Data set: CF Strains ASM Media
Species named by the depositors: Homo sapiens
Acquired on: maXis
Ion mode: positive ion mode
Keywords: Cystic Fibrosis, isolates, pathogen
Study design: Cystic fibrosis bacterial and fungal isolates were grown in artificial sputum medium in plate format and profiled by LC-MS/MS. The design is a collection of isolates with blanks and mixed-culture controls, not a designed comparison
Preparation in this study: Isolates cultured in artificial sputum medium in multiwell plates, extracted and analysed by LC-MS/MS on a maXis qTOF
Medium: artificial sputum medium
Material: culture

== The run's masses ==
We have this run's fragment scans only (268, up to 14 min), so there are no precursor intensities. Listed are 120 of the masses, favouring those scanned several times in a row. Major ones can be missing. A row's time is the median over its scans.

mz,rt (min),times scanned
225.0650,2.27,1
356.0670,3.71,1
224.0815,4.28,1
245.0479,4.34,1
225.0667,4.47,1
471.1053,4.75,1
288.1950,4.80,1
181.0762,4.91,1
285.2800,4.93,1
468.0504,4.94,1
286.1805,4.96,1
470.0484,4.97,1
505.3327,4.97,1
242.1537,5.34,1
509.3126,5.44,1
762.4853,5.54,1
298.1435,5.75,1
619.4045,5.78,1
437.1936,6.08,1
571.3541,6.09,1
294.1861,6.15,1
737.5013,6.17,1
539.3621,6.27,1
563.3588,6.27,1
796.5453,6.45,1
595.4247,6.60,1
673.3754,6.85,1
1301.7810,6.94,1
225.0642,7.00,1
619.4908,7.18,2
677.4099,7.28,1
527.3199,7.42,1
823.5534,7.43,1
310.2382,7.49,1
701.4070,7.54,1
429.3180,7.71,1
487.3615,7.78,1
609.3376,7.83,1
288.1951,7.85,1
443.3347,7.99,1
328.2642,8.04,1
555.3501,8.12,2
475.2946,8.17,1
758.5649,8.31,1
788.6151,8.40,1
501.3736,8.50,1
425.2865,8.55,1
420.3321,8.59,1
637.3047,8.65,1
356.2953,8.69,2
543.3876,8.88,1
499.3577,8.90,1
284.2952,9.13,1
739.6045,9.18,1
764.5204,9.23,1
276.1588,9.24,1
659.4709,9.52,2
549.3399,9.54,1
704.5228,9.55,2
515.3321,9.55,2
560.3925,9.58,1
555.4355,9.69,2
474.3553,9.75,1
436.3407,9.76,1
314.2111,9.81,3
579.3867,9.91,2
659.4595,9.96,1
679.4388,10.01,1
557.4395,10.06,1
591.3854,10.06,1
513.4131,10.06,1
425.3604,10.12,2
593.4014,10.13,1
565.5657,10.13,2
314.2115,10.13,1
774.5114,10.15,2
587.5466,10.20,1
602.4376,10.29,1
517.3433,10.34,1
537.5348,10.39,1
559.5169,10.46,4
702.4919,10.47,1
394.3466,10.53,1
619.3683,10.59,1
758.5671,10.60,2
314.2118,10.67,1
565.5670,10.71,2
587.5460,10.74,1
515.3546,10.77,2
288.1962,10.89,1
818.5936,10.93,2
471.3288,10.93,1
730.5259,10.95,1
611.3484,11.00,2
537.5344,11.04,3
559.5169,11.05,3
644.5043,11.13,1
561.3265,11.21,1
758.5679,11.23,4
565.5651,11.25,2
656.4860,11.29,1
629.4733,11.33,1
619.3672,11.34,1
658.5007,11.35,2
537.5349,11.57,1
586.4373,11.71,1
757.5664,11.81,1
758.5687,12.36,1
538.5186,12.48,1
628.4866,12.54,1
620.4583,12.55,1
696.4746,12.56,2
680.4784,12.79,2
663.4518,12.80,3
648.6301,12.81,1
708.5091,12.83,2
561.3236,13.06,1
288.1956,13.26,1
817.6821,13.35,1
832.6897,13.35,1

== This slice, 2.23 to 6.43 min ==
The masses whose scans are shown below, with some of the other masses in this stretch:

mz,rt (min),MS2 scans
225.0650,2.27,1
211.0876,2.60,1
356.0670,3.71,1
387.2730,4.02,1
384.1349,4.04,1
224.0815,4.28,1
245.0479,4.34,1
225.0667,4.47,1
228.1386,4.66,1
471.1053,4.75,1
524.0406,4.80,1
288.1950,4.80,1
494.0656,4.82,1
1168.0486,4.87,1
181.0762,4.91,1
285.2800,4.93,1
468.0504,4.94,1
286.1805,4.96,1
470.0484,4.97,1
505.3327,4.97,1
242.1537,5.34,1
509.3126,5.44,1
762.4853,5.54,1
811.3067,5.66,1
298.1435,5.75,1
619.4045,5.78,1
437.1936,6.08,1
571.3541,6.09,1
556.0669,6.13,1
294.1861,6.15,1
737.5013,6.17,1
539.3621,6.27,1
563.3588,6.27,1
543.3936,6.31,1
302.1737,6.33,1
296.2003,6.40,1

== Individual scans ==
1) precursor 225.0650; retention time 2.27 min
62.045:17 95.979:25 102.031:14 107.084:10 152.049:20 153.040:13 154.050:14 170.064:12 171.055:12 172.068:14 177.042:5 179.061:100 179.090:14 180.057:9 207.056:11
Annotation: [M+H]+ of C13H8N2O2, probably phenazine-1-carboxylic acid, O=C(O)c1cccc2nc3ccccc3nc12. Estimated probability 0.84.
Structure candidates for C13H8N2O2 [M+H]+, most likely first: 0.84 phenazine-1-carboxylic acid, O=C(O)c1cccc2nc3ccccc3nc12 | 0.04 benzo[c]cinnoline-4-carboxylic acid, O=C(O)c1cccc2c1nnc1ccccc12 | 0.12 not listed
Fragment ions: 152.049 C11H6N+ (loss of C2H3NO2) | 171.055 C10H7N2O+ (loss of C3H2O) | 179.061 C12H7N2+ (loss of CH2O2) | 207.056 C13H7N2O+ (loss of H2O)

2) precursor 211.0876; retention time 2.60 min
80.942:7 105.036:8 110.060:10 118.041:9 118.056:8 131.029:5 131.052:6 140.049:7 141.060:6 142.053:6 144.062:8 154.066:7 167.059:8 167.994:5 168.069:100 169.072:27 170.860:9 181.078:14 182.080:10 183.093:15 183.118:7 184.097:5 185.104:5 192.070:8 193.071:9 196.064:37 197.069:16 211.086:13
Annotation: Likely formula C13H10N2O ([M+H]+, ion C13H11N2O+). This scan alone may not settle the call. Estimated probability 0.89.
Structure candidates, most likely first: 0.18 Pyocyanin, C[n+]1c2ccccc2nc2c([O-])cccc21 as [M+H]+ | 0.08 1-Methoxyphenazine, COc1cccc2nc3ccccc3nc12 as [M+H]+ | 0.05 C[n+]1c2ccccc2nc2cc(O)ccc21 as [M]+ | 0.69 not listed
Fragment ions: 140.049 C10H6N+ (loss of C3H5NO) | 154.066 C11H8N+ (loss of C2H3NO) | 183.093 C12H11N2+ (loss of CO) | 211.086 C13H11N2O+ (precursor)

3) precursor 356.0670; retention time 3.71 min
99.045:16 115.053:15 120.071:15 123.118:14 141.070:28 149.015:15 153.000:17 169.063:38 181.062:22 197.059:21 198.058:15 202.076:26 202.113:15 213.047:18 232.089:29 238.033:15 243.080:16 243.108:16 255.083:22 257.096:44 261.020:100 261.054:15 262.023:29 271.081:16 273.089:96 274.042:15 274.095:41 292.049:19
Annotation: Ranked ion formulas (unconfirmed): C15H13F3N3O2S+, score 0.89. Top candidate: [M+H]+ of C15H12F3N3O2S. Assuming C15H13F3N3O2S+: peaks explained: 202.076 C11H9FN3+, 198.058 C9H12NO2S+, 197.059 C13H9O2+, 153.000 C7H5O2S+, 99.045 C5H7O2+. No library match.

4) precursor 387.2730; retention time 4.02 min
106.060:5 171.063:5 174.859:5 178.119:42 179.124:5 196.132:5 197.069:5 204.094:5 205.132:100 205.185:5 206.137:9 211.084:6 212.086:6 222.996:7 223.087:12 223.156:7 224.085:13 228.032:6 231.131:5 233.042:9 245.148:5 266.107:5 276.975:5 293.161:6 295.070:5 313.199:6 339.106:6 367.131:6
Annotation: Composition C20H36N4NaO2+; not identified further. This scan alone may not settle the call. Estimated probability 0.96.
Fragment ions: 171.063 C7H8N4Na+ | 178.119 C9H17NNaO+ | 196.132 C9H19NNaO2+ (loss of C11H17N3) | 205.132 C10H18N2NaO+ (loss of C10H18N2O) | 223.156 C11H19N4O+ (loss of C9H17NaO) | 313.199 C16H26N4NaO+ (loss of C4H10O)

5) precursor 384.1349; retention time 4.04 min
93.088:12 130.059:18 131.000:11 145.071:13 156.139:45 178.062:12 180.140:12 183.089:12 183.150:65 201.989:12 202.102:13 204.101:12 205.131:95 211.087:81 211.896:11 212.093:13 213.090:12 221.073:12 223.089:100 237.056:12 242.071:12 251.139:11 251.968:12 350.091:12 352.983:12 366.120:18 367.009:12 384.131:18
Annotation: Formula: undetermined. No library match.

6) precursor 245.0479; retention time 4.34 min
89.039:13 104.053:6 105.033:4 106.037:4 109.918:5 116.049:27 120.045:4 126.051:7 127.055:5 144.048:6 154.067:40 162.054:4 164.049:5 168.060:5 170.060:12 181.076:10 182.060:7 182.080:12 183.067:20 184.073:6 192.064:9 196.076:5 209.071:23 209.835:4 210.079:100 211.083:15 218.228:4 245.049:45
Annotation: Likely formula C13H9ClN2O ([M+H]+, ion C13H10ClN2O+). Estimated probability 0.84.
Fragment ions: 89.039 C7H5+ (loss of C6H5ClN2O) | 105.033 C7H5O+ (loss of C6H5ClN2) | 116.049 C8H6N+ (loss of C5H4ClNO) | 120.045 C7H6NO+ (loss of C6H4ClN) | 127.055 C10H7+ (loss of C3H3ClN2O) | 170.060 C11H8NO+ (loss of C2H2ClN) | 181.076 C12H9N2+ (loss of CHClO) | 182.060 C12H8NO+ (loss of CH2ClN) | 196.076 C13H10NO+ (loss of ClN) | 209.071 C13H9N2O+ (loss of HCl) | 245.049 C13H10ClN2O+ (precursor)

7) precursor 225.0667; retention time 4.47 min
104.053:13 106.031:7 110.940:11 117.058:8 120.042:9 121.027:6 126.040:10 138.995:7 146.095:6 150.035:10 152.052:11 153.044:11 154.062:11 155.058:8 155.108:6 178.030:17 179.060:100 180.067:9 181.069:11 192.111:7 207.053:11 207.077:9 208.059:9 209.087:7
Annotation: [M+H]+ of C13H8N2O2, probably phenazine-1-carboxylic acid, O=C(O)c1cccc2nc3ccccc3nc12. Estimated probability 0.84.
Structure candidates for C13H8N2O2 [M+H]+, most likely first: 0.84 phenazine-1-carboxylic acid, O=C(O)c1cccc2nc3ccccc3nc12 | 0.03 phenazine-2-carboxylic acid, O=C(O)c1ccc2nc3ccccc3nc2c1 | 0.13 not listed
Fragment ions: 121.027 C7H5O2+ (loss of C6H4N2) | 179.060 C12H7N2+ (loss of CH2O2)

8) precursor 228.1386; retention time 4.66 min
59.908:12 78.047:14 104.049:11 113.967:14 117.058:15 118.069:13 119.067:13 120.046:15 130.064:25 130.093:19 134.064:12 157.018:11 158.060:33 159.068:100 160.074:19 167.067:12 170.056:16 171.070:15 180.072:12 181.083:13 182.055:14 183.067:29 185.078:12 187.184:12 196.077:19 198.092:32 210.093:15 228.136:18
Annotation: Composition C15H18NO+; not identified further. Some main peaks are unassigned, so the spectrum may be mixed.

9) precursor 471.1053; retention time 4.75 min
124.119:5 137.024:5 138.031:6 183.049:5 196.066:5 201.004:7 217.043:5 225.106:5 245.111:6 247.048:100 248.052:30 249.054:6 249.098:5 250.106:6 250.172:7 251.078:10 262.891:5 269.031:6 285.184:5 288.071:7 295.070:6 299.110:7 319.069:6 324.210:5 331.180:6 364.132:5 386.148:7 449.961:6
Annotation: Ion formula probably C26H16N4NaO4+. Another ion of the same compound would help confirm this. Estimated probability 0.59.
Fragment ions: 137.024 C7H5O3+

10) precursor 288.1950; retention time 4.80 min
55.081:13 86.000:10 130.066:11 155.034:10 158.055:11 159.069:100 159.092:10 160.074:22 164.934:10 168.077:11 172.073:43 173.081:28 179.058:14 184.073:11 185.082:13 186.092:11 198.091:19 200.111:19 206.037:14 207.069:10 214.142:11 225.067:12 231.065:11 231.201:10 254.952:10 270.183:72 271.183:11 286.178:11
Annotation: Ion formula probably C18H26NO2+. Some main peaks are unassigned, so the spectrum may be mixed.

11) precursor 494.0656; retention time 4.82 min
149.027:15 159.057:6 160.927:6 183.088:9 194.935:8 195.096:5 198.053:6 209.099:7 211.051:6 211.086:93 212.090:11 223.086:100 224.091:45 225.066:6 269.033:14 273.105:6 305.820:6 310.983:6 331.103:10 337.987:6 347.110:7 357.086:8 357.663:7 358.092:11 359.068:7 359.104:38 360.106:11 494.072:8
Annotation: Ion formula probably C23H19Cl2N3NaO4+. Estimated probability 0.75.
Fragment ions: 160.927 C2Cl2N2NaO+ | 273.105 C17H18ClO+ | 331.103 C18H16N2NaO3+ (loss of C5H3Cl2NO) | 359.104 C21H15N2O4+ (loss of C2H4Cl2NNa)

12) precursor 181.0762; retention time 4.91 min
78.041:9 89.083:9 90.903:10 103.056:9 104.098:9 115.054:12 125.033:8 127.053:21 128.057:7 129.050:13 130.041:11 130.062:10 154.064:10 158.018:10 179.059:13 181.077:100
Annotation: Likely formula C12H8N2 ([M+H]+, ion C12H9N2+).

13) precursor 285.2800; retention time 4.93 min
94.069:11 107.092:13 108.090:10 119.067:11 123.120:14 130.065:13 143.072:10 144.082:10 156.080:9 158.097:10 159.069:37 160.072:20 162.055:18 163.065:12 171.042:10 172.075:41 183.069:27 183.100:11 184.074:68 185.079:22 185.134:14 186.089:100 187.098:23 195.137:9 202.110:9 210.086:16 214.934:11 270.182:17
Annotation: Formula: undetermined. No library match.

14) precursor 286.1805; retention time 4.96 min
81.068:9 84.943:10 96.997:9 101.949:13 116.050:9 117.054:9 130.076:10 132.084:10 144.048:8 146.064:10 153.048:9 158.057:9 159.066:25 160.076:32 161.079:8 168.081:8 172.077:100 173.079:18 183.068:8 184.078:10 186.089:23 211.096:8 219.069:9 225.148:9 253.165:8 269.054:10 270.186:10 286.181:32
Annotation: Likely formula C18H23NO2 ([M+H]+, ion C18H24NO2+). Estimated probability 0.83.
Fragment ions: 116.050 C8H6N+ (loss of C10H18O2) | 160.076 C10H10NO+ (loss of C8H14O) | 168.081 C12H10N+ (loss of C6H14O2) | 172.077 C11H10NO+ (loss of C7H14O) | 286.181 C18H24NO2+ (precursor)

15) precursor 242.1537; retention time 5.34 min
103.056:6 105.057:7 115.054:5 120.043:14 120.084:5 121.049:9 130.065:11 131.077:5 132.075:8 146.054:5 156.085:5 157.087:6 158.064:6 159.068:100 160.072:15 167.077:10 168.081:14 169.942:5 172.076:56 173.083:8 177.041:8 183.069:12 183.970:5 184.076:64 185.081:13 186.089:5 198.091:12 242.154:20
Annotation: Ranked ion formulas (unconfirmed): C16H20NO+, score 0.90. Top candidate: [M+H]+ of C16H19NO. Assuming C16H20NO+: assigned product ions: 198.091 C13H12NO+, 184.076 C12H10NO+, 172.076 C11H10NO+, 168.081 C12H10N+, 130.065 C9H8N+, 115.054 C9H7+. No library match.

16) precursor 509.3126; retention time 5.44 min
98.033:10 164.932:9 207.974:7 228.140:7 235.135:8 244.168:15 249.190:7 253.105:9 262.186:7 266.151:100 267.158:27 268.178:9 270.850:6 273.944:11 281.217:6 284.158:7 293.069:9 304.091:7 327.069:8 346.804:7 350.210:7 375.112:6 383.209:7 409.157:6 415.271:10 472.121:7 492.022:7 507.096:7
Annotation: Ion formula probably C32H42N2NaO2+. This scan alone may not settle the call. Estimated probability 0.74.
Fragment ions: 228.140 C15H18NO+ | 266.151 C16H21NNaO+

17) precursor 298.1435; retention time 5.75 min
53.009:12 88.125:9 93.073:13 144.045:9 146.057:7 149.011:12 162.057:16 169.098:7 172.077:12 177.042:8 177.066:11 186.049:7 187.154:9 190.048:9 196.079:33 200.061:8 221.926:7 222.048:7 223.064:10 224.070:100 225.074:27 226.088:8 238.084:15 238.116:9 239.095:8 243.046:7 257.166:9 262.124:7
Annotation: Likely formula C18H19NO3 ([M+H]+, ion C18H20NO3+). Estimated probability 0.83.
Fragment ions: 144.045 C9H6NO+ (loss of C9H14O2) | 172.077 C11H10NO+ (loss of C7H10O2) | 224.070 C14H10NO2+ (loss of C4H10O) | 226.088 C14H12NO2+ (loss of C4H8O) | 238.084 C15H12NO2+ (loss of C3H8O) | 262.124 C18H16NO+ (loss of 2 H2O)

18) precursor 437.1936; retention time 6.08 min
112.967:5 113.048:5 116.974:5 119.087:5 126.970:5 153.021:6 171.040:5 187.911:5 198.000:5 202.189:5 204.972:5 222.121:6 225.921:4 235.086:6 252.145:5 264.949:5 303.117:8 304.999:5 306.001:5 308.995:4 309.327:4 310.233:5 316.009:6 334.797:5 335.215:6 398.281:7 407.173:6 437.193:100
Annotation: Ion formula probably C24H30NaO6+. This scan alone may not settle the call.

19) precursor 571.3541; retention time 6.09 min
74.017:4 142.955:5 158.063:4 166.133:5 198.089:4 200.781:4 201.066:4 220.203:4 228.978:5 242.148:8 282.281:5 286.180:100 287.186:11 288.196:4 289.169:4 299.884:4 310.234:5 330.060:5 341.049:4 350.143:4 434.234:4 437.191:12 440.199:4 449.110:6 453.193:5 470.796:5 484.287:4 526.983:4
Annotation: Ion formula probably C36H47N2O4+. Another ion of the same compound would help confirm this. Estimated probability 0.67.
Fragment ions: 201.066 C11H9N2O2+ | 282.281 C18H36NO+ | 286.180 C18H24NO2+ | 434.234 C27H32NO4+ (loss of C9H15N)

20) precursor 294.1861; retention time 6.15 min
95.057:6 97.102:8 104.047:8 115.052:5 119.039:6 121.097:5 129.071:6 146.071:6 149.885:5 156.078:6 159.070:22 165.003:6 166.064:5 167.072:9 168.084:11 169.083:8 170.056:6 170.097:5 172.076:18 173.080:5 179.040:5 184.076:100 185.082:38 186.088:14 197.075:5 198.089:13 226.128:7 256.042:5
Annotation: Ranked ion formulas (unconfirmed): C20H24NO+, score 0.89. Top candidate: [M+H]+ of C20H23NO. Assuming C20H24NO+: assigned ions: 184.076 C12H10NO+, 172.076 C11H10NO+, 170.097 C12H12N+, 166.064 C12H8N+, 129.071 C10H9+, 97.102 C7H13+. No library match.

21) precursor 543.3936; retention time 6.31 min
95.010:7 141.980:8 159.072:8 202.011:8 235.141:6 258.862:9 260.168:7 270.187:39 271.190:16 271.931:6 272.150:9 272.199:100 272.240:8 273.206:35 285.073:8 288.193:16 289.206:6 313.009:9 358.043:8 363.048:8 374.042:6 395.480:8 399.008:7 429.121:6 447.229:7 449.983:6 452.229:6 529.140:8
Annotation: Ion formula probably C36H51N2O2+. This scan alone may not settle the call. Estimated probability 0.76.
Fragment ions: 270.187 C18H24NO+ | 272.199 C18H26NO+

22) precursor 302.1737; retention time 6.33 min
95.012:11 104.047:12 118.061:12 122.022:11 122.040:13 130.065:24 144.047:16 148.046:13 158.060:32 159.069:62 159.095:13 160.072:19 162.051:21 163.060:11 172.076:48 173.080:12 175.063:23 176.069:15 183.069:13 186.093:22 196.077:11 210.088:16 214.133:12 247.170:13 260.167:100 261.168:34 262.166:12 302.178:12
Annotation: Ion formula probably C18H24NO3+. Some main peaks are unassigned, so the spectrum may be mixed.

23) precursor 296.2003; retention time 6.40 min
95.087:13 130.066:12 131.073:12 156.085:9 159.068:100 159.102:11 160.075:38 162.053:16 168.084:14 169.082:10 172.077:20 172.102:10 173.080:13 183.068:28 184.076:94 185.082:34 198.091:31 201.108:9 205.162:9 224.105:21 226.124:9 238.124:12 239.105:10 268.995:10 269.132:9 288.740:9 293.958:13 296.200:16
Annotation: Ranked ion formulas (unconfirmed): C20H26NO+, score 0.82. Top candidate: [M+H]+ of C20H25NO. Assuming C20H26NO+: peaks explained: 238.124 C16H16NO+, 226.124 C15H16NO+, 224.105 C15H14NO+, 198.091 C13H12NO+, 184.076 C12H10NO+, 172.077 C11H10NO+, 160.075 C10H10NO+, 130.066 C9H8N+, 95.087 C7H11+. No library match.

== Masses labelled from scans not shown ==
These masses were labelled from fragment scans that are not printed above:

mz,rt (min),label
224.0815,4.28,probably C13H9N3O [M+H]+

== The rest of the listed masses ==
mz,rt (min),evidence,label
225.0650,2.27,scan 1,"likely phenazine-1-carboxylic acid, C13H8N2O2 [M+H]+"
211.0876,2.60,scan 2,probably C13H10N2O [M+H]+
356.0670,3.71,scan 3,no label
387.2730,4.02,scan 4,probably C20H36N4NaO2+
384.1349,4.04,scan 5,no label
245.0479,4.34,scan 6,probably C13H9ClN2O [M+H]+
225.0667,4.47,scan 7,"likely phenazine-1-carboxylic acid, C13H8N2O2 [M+H]+"
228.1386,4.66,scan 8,probably C15H18NO+ (the spectrum may be mixed)
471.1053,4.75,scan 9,tentatively C26H16N4NaO4+
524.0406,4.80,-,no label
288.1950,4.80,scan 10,tentatively C18H26NO2+ (the spectrum may be mixed)
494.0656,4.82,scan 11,tentatively C23H19Cl2N3NaO4+
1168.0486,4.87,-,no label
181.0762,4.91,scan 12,probably C12H8N2 [M+H]+
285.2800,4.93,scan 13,no label
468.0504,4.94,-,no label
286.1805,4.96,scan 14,probably C18H23NO2 [M+H]+
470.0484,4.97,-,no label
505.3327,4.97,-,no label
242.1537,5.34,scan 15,no label
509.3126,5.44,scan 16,tentatively C32H42N2NaO2+
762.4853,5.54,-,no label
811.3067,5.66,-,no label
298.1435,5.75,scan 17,probably C18H19NO3 [M+H]+
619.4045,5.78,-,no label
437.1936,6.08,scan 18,tentatively C24H30NaO6+
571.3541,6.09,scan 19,tentatively C36H47N2O4+
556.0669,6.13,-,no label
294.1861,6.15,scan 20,no label
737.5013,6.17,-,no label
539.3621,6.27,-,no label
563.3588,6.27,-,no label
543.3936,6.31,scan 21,tentatively C36H51N2O2+
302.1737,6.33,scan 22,tentatively C18H24NO3+ (the spectrum may be mixed)
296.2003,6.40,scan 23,no label